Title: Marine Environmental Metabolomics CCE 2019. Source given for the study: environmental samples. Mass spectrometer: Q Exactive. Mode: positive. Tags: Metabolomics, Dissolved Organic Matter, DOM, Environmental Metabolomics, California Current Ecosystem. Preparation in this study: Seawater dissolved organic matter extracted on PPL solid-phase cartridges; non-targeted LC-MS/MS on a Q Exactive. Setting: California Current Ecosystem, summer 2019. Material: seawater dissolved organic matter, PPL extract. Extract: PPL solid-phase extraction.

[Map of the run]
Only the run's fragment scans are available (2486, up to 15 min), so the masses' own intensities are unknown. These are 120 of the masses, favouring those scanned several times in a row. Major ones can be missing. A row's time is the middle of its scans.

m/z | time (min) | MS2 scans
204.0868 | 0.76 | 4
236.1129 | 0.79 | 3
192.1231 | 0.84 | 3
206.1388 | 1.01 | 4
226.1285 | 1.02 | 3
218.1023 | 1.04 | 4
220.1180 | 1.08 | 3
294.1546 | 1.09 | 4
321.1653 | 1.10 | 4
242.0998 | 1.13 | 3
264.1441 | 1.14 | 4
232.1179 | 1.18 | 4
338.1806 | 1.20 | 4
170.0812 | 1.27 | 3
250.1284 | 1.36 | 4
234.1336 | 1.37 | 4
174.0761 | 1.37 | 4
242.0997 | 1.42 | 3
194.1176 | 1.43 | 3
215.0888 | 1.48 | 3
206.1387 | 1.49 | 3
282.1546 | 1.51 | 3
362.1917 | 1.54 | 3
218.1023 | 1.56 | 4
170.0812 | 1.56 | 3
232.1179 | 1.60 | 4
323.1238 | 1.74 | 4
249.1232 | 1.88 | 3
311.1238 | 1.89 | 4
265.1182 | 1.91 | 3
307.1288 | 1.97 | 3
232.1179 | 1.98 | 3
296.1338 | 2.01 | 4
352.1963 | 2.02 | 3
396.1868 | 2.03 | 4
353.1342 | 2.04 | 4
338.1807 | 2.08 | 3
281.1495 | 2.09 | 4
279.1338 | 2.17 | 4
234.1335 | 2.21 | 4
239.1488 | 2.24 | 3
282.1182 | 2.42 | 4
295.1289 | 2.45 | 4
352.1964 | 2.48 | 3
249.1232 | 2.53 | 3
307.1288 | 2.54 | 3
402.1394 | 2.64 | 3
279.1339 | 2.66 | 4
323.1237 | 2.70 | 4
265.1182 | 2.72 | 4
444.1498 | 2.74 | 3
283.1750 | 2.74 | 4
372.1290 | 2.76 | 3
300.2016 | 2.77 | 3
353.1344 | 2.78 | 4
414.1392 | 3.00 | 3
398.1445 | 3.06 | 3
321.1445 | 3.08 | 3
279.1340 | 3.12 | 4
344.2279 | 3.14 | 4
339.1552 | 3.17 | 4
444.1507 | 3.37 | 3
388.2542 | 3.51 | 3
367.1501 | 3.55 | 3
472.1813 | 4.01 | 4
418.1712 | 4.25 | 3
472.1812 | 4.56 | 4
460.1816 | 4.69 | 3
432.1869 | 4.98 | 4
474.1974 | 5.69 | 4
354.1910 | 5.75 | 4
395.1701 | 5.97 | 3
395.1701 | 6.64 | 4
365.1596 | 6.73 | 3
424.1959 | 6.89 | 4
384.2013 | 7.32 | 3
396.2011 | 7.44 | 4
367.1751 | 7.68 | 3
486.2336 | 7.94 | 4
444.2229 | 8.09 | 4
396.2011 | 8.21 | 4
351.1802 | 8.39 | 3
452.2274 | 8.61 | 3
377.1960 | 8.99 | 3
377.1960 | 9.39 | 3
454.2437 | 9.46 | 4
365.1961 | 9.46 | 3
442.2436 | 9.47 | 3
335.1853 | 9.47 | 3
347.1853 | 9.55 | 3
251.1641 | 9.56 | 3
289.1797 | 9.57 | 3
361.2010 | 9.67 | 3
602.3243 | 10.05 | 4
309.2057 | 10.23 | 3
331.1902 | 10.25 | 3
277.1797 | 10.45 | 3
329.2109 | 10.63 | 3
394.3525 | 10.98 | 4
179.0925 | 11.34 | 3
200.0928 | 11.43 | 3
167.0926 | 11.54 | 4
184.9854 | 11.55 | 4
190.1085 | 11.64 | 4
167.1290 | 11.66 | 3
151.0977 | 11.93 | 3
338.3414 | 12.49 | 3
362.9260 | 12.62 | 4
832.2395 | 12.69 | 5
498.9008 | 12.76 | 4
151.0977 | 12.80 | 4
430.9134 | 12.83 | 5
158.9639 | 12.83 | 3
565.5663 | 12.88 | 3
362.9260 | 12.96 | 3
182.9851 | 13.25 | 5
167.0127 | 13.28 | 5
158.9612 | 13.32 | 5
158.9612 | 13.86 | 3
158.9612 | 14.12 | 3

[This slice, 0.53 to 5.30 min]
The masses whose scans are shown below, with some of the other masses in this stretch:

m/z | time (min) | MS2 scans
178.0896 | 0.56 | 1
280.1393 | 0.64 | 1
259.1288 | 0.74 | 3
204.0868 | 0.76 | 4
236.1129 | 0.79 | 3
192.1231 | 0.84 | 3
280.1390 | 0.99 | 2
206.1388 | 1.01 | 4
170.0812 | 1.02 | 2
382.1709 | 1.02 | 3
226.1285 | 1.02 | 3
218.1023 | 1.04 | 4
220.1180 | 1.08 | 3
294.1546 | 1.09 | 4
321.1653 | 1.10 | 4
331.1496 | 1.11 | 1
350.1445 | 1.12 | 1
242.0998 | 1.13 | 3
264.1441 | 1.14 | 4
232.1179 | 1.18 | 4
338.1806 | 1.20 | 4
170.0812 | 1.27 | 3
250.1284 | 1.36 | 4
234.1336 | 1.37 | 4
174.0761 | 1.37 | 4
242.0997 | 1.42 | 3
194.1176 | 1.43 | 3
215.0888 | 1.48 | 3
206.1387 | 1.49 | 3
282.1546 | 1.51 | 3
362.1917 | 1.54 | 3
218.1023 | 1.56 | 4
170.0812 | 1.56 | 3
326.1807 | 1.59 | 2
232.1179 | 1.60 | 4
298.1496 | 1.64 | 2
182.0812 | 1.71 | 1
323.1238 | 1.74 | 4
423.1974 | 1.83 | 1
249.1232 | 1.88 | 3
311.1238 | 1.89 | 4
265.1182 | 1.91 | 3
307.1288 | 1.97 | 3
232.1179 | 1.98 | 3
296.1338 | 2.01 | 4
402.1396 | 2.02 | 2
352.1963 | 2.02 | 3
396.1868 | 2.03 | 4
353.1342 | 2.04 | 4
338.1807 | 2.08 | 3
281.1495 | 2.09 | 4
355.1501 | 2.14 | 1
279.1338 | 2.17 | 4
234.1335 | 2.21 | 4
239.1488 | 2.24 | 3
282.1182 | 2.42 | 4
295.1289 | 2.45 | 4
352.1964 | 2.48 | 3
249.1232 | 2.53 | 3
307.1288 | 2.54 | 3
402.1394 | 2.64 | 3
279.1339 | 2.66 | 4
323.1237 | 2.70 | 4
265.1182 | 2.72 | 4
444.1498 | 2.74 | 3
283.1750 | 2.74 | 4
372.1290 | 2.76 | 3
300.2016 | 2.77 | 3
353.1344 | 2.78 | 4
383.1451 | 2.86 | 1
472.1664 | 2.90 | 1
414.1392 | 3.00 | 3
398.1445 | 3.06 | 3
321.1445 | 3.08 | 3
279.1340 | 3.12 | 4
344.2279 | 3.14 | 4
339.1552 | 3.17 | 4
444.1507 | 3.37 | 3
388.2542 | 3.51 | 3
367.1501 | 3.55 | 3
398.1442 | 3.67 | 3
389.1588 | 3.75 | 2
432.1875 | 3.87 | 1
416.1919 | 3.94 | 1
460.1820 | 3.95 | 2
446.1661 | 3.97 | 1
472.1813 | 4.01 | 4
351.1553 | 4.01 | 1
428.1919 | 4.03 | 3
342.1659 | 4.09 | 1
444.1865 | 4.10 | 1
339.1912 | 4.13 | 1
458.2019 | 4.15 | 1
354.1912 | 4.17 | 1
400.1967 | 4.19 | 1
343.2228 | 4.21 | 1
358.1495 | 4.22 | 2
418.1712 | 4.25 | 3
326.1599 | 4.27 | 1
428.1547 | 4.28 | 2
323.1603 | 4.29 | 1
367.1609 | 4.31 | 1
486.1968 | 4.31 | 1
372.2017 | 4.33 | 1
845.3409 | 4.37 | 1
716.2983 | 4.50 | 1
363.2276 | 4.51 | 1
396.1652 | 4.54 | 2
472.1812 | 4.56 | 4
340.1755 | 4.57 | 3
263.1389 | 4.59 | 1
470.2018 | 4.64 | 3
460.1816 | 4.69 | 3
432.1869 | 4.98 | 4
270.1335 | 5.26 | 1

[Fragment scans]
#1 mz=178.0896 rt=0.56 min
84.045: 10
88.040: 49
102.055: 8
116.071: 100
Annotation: The ion is C7H16NO2S+.
Possible structures for C7H16NO2S [M]+ (probability): (3-amino-4-methoxy-4-oxobutyl)-dimethylsulfanium, COC(=O)C(N)CC[S+](C)C 0.31; something else 0.69
Assigned peaks: 84.045: C4H6NO+; 88.040: C3H6NO2+ loss of C4H10S; 102.055: C4H8NO2+ loss of C3H8S; 116.071: C5H10NO2+ loss of C2H6S

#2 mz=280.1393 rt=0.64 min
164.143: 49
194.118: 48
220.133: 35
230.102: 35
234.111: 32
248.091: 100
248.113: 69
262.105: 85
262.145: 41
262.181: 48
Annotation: The ion is C11H22NO7+. This scan alone may not settle the call.

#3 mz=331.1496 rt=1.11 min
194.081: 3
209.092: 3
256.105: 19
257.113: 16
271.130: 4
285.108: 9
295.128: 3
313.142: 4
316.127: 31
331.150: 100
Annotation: Likely formula C14H22N2O7 ([M+H]+, ion C14H23N2O7+). Class: Carboxylic acids and derivatives.
Assigned peaks: 194.081: C10H12NO3+; 209.092: C10H13N2O3+; 257.113: C11H17N2O5+ loss of C3H6O2; 271.130: C12H19N2O5+ loss of C2H4O2; 285.108: C12H17N2O6+ loss of C2H6O; 313.142: C14H21N2O6+ loss of H2O; 316.127: C13H20N2O7+•; 331.150: C14H23N2O7+ precursor

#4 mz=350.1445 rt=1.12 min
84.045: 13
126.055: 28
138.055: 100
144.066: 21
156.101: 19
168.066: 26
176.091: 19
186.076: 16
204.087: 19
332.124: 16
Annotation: The ion is C14H24NO9+.
Assigned peaks: 84.045: C4H6NO+; 126.055: C6H8NO2+; 138.055: C7H8NO2+; 144.066: C6H10NO3+; 168.066: C8H10NO3+; 176.091: C7H14NO4+; 186.076: C8H12NO4+; 204.087: C8H14NO5+

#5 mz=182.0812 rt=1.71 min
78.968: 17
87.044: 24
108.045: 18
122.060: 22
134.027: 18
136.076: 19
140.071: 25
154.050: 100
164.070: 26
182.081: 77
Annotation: The ion is C9H12NO3+.
Assigned peaks: 87.044: C4H7O2+ loss of C5H5NO; 108.045: C6H6NO+ loss of C3H6O2; 122.060: C7H8NO+ loss of C2H4O2; 136.076: C8H10NO+ loss of CH2O2; 140.071: C7H10NO2+ loss of C2H2O; 154.050: C7H8NO3+ loss of C2H4; 164.070: C9H10NO2+ loss of H2O; 182.081: C9H12NO3+ precursor

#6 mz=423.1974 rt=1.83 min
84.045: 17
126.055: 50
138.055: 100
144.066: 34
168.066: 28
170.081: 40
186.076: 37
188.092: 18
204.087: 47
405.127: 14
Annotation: Likely formula C17H30N2O10 ([M+H]+, ion C17H31N2O10+). Class: Organooxygen compounds.
Assigned peaks: 84.045: C4H6NO+; 126.055: C6H8NO2+; 138.055: C7H8NO2+; 144.066: C6H10NO3+; 168.066: C8H10NO3+; 170.081: C8H12NO3+; 186.076: C8H12NO4+; 188.092: C8H14NO4+; 204.087: C8H14NO5+

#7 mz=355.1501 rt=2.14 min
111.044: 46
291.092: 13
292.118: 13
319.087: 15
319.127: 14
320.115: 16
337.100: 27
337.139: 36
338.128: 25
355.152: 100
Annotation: The ion is C16H23N2O7+. This ion alone may not settle the call.
Assigned peaks: 111.044: C6H7O2+; 292.118: C15H18NO5+ loss of CH5NO2; 320.115: C16H18NO6+ loss of H2O + NH3; 337.139: C16H21N2O6+ loss of H2O; 355.152: C16H23N2O7+ precursor

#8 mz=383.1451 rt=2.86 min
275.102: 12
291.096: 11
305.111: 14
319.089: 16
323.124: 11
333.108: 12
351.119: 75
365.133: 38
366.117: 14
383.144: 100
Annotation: Likely formula C17H22N2O8 ([M+H]+, ion C17H23N2O8+).
Assigned peaks: 275.102: C11H17NO7+•; 291.096: C11H17NO8+•; 305.111: C12H19NO8+•; 323.124: C15H19N2O6+ loss of C2H4O2; 333.108: C16H17N2O6+; 351.119: C16H19N2O7+ loss of CH4O; 383.144: C17H23N2O8+ precursor

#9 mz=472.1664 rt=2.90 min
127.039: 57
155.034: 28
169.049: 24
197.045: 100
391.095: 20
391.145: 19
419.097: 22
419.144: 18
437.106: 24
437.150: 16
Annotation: Likely formula C17H26O14 ([M+NH4]+, ion C17H30NO14+). This scan alone may not settle the call.
Assigned peaks: 127.039: C6H7O3+; 155.034: C7H7O4+; 169.049: C8H9O4+; 197.045: C9H9O5+; 391.145: C13H27O13+ loss of C4H3NO; 419.144: C17H25NO11+•

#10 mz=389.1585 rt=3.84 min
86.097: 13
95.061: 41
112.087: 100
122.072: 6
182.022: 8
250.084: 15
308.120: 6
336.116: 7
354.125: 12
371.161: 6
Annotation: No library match. No formula scored well. By mass alone: 122.072 C6H8N3+, 112.087 C5H10N3+, 95.061 C5H7N2+, 86.097 C5H12N+.

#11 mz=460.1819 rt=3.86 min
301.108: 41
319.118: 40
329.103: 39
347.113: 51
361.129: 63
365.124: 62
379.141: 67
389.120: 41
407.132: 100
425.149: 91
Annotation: Likely formula C20H26O11 ([M+NH4]+, ion C20H30NO11+).
Assigned peaks: 301.108: C17H17O5+; 319.118: C17H19O6+; 329.103: C18H17O6+; 347.113: C18H19O7+; 361.129: C19H21O7+; 365.124: C18H21O8+; 379.141: C19H23O8+

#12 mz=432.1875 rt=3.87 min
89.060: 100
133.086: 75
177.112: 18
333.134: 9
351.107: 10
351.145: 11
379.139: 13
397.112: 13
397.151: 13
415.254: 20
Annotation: Ion formula probably C19H30NO10+. This scan alone may not settle the call.
Assigned peaks: 89.060: C4H9O2+; 133.086: C6H13O3+; 177.112: C8H17O4+; 333.134: C18H21O6+; 351.107: C17H19O8+; 351.145: C18H23O7+; 379.139: C19H23O8+ loss of 2 H2O + NH3; 397.151: C19H25O9+ loss of H2O + NH3

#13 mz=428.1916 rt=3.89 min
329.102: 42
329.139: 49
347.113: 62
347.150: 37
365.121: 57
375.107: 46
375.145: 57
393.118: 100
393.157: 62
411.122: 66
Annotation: Likely formula C20H26O9 ([M+NH4]+, ion C20H30NO9+).
Assigned peaks: 329.102: C18H17O6+; 329.139: C19H21O5+; 347.113: C18H19O7+; 347.150: C19H23O6+; 375.145: C20H23O7+ loss of 2 H2O + NH3; 393.157: C20H25O8+ loss of H2O + NH3

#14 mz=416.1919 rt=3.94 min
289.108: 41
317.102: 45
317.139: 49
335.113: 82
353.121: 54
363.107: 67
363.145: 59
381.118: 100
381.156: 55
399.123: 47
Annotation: Likely formula C19H26O9 ([M+NH4]+, ion C19H30NO9+).
Assigned peaks: 289.108: C16H17O5+; 317.102: C17H17O6+; 317.139: C18H21O5+; 335.113: C17H19O7+; 363.145: C19H23O7+ loss of 2 H2O + NH3; 381.156: C19H25O8+ loss of H2O + NH3

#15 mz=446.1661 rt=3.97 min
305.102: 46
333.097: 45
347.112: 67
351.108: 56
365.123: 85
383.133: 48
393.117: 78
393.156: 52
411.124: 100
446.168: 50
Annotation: Likely formula C19H24O11 ([M+NH4]+, ion C19H28NO11+).

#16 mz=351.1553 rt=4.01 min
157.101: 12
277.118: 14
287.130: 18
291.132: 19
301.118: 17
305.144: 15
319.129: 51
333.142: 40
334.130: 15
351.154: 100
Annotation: Ion formula probably C17H23N2O6+.
Assigned peaks: 157.101: C12H13+; 277.118: C14H17N2O4+ loss of C3H6O2; 301.118: C16H17N2O4+; 319.129: C16H19N2O5+ loss of CH4O; 334.130: C17H20NO6+ loss of NH3; 351.154: C17H23N2O6+ precursor

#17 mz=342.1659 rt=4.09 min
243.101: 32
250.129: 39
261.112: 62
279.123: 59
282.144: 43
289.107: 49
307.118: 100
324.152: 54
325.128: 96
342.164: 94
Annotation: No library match. Candidate ion formulas, none certain: C15H24N3O6+, score 0.89. Top candidate: [M+H]+ of C15H23N3O6.

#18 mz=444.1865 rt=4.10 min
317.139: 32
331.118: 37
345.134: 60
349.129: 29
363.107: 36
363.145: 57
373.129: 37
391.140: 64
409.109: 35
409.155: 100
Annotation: The ion is C20H30NO10+.
Assigned peaks: 317.139: C18H21O5+; 331.118: C18H19O6+; 345.134: C19H21O6+; 349.129: C18H21O7+; 363.107: C18H19O8+; 363.145: C19H23O7+; 373.129: C20H21O7+; 391.140: C20H23O8+ loss of 2 H2O + NH3

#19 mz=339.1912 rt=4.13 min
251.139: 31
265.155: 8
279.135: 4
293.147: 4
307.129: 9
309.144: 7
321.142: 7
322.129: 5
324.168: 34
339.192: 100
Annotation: Ion formula probably C17H27N2O5+. This scan alone may not settle the call.
Assigned peaks: 251.139: C13H19N2O3+ loss of C4H8O2; 265.155: C14H21N2O3+ loss of C3H6O2; 279.135: C14H19N2O4+ loss of C3H8O; 309.144: C15H21N2O5+ loss of C2H6; 324.168: C16H24N2O5+•; 339.192: C17H27N2O5+ precursor

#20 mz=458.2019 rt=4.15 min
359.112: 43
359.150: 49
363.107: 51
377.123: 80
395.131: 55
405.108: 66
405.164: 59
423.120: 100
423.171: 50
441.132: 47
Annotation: Ion formula probably C21H32NO10+.
Assigned peaks: 359.112: C19H19O7+; 359.150: C20H23O6+; 363.107: C18H19O8+; 377.123: C19H21O8+; 405.164: C17H27NO10+•

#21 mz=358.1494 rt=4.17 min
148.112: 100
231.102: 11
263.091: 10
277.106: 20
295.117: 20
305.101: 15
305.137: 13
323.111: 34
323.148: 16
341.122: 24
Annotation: The ion is C16H24NO8+.

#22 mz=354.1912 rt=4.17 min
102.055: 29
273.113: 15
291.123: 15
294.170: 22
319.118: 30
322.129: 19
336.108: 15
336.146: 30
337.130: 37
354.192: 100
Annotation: Ion formula probably C18H28NO6+.
Assigned peaks: 102.055: C4H8NO2+; 273.113: C16H17O4+; 291.123: C16H19O5+; 294.170: C16H24NO4+ loss of C2H4O2; 354.192: C18H28NO6+ precursor

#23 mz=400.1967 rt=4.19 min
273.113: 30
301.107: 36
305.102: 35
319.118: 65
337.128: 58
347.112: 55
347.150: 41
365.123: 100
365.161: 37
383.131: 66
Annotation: Likely formula C19H26O8 ([M+NH4]+, ion C19H30NO8+).
Assigned peaks: 273.113: C16H17O4+; 301.107: C17H17O5+; 305.102: C16H17O6+; 319.118: C17H19O6+; 337.128: C17H21O7+; 347.150: C19H23O6+ loss of 2 H2O + NH3; 365.161: C19H25O7+ loss of H2O + NH3

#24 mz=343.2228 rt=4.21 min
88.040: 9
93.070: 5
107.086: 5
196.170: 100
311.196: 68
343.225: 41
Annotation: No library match. Candidate ion formulas, none certain: C17H31N2O5+, score 0.58. Top candidate: [M+H]+ of C17H30N2O5. If C17H31N2O5+: fragments: 311.196 C16H27N2O4+, 196.170 C12H22NO+, 107.086 C8H11+, 93.070 C7H9+, 88.040 C3H6NO2+.

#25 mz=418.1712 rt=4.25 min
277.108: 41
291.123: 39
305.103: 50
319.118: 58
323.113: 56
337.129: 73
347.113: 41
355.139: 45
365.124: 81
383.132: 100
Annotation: Likely formula C18H24O10 ([M+NH4]+, ion C18H28NO10+).
Assigned peaks: 277.108: C15H17O5+; 291.123: C16H19O5+; 305.103: C16H17O6+; 319.118: C17H19O6+; 323.113: C16H19O7+; 337.129: C17H21O7+; 347.113: C18H19O7+; 355.139: C17H23O8+ loss of CH5NO2; 365.124: C18H21O8+ loss of 2 H2O + NH3

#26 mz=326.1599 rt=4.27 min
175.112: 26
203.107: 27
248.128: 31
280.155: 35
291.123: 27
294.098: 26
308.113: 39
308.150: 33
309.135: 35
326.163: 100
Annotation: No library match. No formula scored well. Losses from the precursor: NH3 to 309.135, H2O to 308.150, H2O + NH3 to 291.123, CH2O2 to 280.155.

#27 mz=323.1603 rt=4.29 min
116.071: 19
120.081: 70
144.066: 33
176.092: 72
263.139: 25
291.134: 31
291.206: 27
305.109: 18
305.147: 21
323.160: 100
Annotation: Ion formula probably C16H23N2O5+. This scan alone may not settle the call.
Assigned peaks: 116.071: C5H10NO2+; 120.081: C8H10N+; 144.066: C6H10NO3+; 176.092: C7H14NO4+; 291.134: C15H19N2O4+ loss of CH4O; 323.160: C16H23N2O5+ precursor

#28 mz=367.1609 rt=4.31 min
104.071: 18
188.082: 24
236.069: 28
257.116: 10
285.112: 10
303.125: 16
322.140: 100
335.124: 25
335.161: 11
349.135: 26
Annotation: Ion formula probably C16H23N4O6+. This scan alone may not settle the call.
Assigned peaks: 104.071: C4H10NO2+; 188.082: C10H10N3O+; 236.069: C12H12O5+•; 257.116: C14H15N3O2+•; 322.140: C15H20N3O5+ loss of CH3NO

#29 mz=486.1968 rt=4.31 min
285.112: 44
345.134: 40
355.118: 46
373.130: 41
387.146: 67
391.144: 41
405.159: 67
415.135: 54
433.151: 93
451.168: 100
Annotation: Likely formula C22H28O11 ([M+NH4]+, ion C22H32NO11+).

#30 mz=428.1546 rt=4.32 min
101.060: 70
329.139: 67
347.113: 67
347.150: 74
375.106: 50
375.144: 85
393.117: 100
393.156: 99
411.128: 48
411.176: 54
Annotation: Likely formula C19H22O10 ([M+NH4]+, ion C19H26NO10+).
Assigned peaks: 101.060: C5H9O2+; 347.113: C18H19O7+

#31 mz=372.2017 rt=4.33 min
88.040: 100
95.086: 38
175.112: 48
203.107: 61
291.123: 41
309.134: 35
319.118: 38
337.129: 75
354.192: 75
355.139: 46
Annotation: Likely formula C18H29NO7 ([M+H]+, ion C18H30NO7+).
Assigned peaks: 88.040: C3H6NO2+; 95.086: C7H11+; 175.112: C12H15O+; 203.107: C13H15O2+; 291.123: C16H19O5+; 309.134: C16H21O6+; 354.192: C18H28NO6+ loss of H2O

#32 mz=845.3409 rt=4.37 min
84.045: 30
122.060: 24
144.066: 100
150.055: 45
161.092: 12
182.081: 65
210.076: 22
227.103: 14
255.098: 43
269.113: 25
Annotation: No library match. No formula scored well. By mass alone: 161.092 C6H13N2O3+, 144.066 C6H10NO3+, 84.045 C4H6NO+.

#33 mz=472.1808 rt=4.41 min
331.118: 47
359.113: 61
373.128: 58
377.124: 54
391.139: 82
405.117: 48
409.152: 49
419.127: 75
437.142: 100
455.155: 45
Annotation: The ion is C21H30NO11+.
Assigned peaks: 331.118: C18H19O6+; 359.113: C19H19O7+; 373.128: C20H21O7+; 377.124: C19H21O8+; 391.139: C20H23O8+; 409.152: C20H25O9+ loss of CH5NO2; 455.155: C21H27O11+ loss of NH3

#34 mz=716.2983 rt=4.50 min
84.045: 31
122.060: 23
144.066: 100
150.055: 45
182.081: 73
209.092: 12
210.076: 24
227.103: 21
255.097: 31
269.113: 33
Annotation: Ion formula probably C30H46N5O15+.
Assigned peaks: 84.045: C4H6NO+; 122.060: C7H8NO+; 144.066: C6H10NO3+; 150.055: C8H8NO2+; 182.081: C9H12NO3+; 209.092: C10H13N2O3+; 210.076: C10H12NO4+; 227.103: C10H15N2O4+; 255.097: C11H15N2O5+; 269.113: C12H17N2O5+

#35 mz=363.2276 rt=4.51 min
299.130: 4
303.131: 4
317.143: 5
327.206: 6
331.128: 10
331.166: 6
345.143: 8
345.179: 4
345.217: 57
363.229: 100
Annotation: The ion is C20H31N2O4+. This scan alone may not settle the call.
Assigned peaks: 345.217: C20H29N2O3+ loss of H2O; 363.229: C20H31N2O4+ precursor

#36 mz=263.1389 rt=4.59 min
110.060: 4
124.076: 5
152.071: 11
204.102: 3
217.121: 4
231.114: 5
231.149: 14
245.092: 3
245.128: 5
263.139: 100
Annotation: Ion formula probably C14H19N2O3+. This scan alone may not settle the call.
Assigned peaks: 110.060: C6H8NO+; 124.076: C7H10NO+; 152.071: C8H10NO2+; 204.102: C12H14NO2+ loss of C2H5NO; 231.114: C13H15N2O2+ loss of CH4O; 263.139: C14H19N2O3+ precursor

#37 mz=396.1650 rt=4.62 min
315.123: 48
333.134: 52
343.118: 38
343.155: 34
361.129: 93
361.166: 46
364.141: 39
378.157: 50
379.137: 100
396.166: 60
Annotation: The ion is C19H26NO8+.
Assigned peaks: 315.123: C18H19O5+; 333.134: C18H21O6+ loss of CH5NO2; 343.118: C19H19O6+ loss of 2 H2O + NH3; 361.129: C19H21O7+ loss of H2O + NH3; 364.141: C18H22NO7+ loss of CH4O; 378.157: C19H24NO7+ loss of H2O; 396.166: C19H26NO8+ precursor

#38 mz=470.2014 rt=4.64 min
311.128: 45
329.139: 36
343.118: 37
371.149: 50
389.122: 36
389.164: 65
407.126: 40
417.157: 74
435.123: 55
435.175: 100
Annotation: The ion is C22H32NO10+.

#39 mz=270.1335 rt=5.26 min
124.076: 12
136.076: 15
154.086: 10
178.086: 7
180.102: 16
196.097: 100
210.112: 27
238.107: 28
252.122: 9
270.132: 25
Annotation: The ion is C13H20NO5+.
Assigned peaks: 124.076: C7H10NO+; 136.076: C8H10NO+; 154.086: C8H12NO2+; 180.102: C10H14NO2+ loss of C3H6O3; 196.097: C10H14NO3+ loss of C3H6O2; 210.112: C11H16NO3+ loss of C2H4O2; 238.107: C12H16NO4+ loss of CH4O; 270.132: C13H20NO5+ precursor

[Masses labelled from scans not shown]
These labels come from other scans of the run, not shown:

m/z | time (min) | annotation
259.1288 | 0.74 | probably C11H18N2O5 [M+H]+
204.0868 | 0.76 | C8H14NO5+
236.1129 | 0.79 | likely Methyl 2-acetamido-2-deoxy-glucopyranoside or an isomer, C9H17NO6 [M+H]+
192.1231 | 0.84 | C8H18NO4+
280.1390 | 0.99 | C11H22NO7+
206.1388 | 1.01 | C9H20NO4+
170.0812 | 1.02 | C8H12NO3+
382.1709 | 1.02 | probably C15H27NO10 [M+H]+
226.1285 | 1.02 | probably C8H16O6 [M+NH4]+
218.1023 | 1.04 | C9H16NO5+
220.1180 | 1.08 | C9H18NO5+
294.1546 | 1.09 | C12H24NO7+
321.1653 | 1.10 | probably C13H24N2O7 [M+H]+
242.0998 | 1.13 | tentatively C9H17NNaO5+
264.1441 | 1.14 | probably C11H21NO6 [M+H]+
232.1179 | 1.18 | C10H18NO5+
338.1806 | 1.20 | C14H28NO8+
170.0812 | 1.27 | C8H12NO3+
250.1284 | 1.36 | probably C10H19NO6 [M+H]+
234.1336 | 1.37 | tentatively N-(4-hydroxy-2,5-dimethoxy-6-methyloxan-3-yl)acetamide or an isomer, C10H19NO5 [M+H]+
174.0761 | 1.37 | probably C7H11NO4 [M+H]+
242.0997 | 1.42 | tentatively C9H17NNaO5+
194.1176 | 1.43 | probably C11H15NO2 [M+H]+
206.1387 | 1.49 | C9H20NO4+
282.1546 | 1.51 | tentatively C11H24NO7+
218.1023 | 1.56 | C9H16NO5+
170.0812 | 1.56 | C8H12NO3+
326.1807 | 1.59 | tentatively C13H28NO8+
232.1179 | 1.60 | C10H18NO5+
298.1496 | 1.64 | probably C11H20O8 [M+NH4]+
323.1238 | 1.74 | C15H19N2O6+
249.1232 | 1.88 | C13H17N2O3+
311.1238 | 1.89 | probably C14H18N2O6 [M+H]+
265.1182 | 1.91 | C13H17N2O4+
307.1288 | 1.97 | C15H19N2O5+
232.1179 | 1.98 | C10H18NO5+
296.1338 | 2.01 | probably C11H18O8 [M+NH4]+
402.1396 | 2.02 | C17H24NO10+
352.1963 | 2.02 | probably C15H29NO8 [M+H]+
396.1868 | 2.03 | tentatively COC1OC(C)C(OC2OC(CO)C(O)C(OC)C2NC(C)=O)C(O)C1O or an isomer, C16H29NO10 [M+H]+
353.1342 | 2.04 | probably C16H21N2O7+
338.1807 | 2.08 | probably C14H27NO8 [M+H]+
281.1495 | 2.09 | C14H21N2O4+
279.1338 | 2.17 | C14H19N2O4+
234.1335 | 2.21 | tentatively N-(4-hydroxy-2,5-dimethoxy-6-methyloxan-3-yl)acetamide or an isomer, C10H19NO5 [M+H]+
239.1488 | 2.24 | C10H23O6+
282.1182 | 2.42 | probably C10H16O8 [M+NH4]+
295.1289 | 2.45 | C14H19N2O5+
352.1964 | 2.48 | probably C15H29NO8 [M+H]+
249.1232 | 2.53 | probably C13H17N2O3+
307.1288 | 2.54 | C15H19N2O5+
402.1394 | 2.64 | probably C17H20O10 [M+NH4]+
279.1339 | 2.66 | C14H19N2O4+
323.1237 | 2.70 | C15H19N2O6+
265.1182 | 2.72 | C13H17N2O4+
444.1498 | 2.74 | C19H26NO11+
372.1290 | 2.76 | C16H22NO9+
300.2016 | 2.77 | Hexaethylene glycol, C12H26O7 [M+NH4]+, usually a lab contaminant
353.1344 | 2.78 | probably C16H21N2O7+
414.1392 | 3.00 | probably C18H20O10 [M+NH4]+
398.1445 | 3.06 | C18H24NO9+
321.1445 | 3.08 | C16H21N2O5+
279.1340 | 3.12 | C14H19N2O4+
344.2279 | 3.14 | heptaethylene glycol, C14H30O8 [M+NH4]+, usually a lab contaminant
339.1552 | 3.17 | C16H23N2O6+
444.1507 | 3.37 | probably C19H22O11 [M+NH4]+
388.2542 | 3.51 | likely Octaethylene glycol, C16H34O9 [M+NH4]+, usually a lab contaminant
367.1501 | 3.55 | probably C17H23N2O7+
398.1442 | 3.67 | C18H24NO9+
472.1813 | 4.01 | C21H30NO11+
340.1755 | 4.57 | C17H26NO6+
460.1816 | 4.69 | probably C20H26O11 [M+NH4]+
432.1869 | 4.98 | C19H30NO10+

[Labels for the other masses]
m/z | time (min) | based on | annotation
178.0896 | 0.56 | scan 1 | C7H16NO2S+
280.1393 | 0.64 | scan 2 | probably C11H22NO7+
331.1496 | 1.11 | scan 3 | probably C14H22N2O7 [M+H]+
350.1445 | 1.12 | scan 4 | C14H24NO9+
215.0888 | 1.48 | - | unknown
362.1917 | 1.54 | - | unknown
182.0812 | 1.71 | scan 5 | C9H12NO3+
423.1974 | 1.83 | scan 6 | probably C17H30N2O10 [M+H]+
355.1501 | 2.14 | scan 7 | probably C16H23N2O7+
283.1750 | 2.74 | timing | probably [M+H]+ of the molecule that gives 300.2016 (Hexaethylene glycol), usually a lab contaminant
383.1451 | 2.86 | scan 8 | probably C17H22N2O8 [M+H]+
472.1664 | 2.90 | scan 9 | probably C17H26O14 [M+NH4]+
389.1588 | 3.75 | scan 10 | unknown
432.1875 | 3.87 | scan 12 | tentatively C19H30NO10+
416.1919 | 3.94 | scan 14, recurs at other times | probably C19H26O9 [M+NH4]+ (perhaps background, or a peak's tail)
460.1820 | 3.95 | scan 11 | probably C20H26O11 [M+NH4]+
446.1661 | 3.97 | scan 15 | probably C19H24O11 [M+NH4]+
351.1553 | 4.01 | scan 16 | tentatively C17H23N2O6+
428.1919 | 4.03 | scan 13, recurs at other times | probably C20H26O9 [M+NH4]+ (perhaps background, or a peak's tail)
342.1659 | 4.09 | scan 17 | unknown
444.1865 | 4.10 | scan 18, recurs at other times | C20H30NO10+ (perhaps background, or a peak's tail)
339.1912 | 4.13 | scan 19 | tentatively C17H27N2O5+
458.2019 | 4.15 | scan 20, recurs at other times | tentatively C21H32NO10+ (perhaps background, or a peak's tail)
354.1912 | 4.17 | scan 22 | tentatively C18H28NO6+
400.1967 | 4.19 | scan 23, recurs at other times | probably C19H26O8 [M+NH4]+ (perhaps background, or a peak's tail)
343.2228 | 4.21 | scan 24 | unknown
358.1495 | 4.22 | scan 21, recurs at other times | probably C16H24NO8+ (perhaps background, or a peak's tail)
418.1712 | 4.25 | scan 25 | probably C18H24O10 [M+NH4]+
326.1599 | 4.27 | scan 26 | unknown
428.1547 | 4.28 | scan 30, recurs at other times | probably C19H22O10 [M+NH4]+ (perhaps background, or a peak's tail)
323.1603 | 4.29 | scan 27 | tentatively C16H23N2O5+
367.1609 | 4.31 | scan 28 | tentatively C16H23N4O6+
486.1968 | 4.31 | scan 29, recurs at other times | probably C22H28O11 [M+NH4]+ (perhaps background, or a peak's tail)
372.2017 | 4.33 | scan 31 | probably C18H29NO7 [M+H]+
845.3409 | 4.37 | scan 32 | unknown
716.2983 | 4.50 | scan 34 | tentatively C30H46N5O15+
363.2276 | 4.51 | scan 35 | probably C20H31N2O4+
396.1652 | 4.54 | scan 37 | C19H26NO8+
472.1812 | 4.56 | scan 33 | C21H30NO11+
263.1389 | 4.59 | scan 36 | tentatively C14H19N2O3+
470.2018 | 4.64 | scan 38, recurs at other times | probably C22H32NO10+ (perhaps background, or a peak's tail)
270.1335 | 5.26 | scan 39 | C13H20NO5+

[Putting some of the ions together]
- At 2.77 min, 2 masses probably come from one molecule, Hexaethylene glycol (C12H26O7), usually a lab contaminant: 300.2016 [M+NH4]+ and 283.1750 [M+H]+.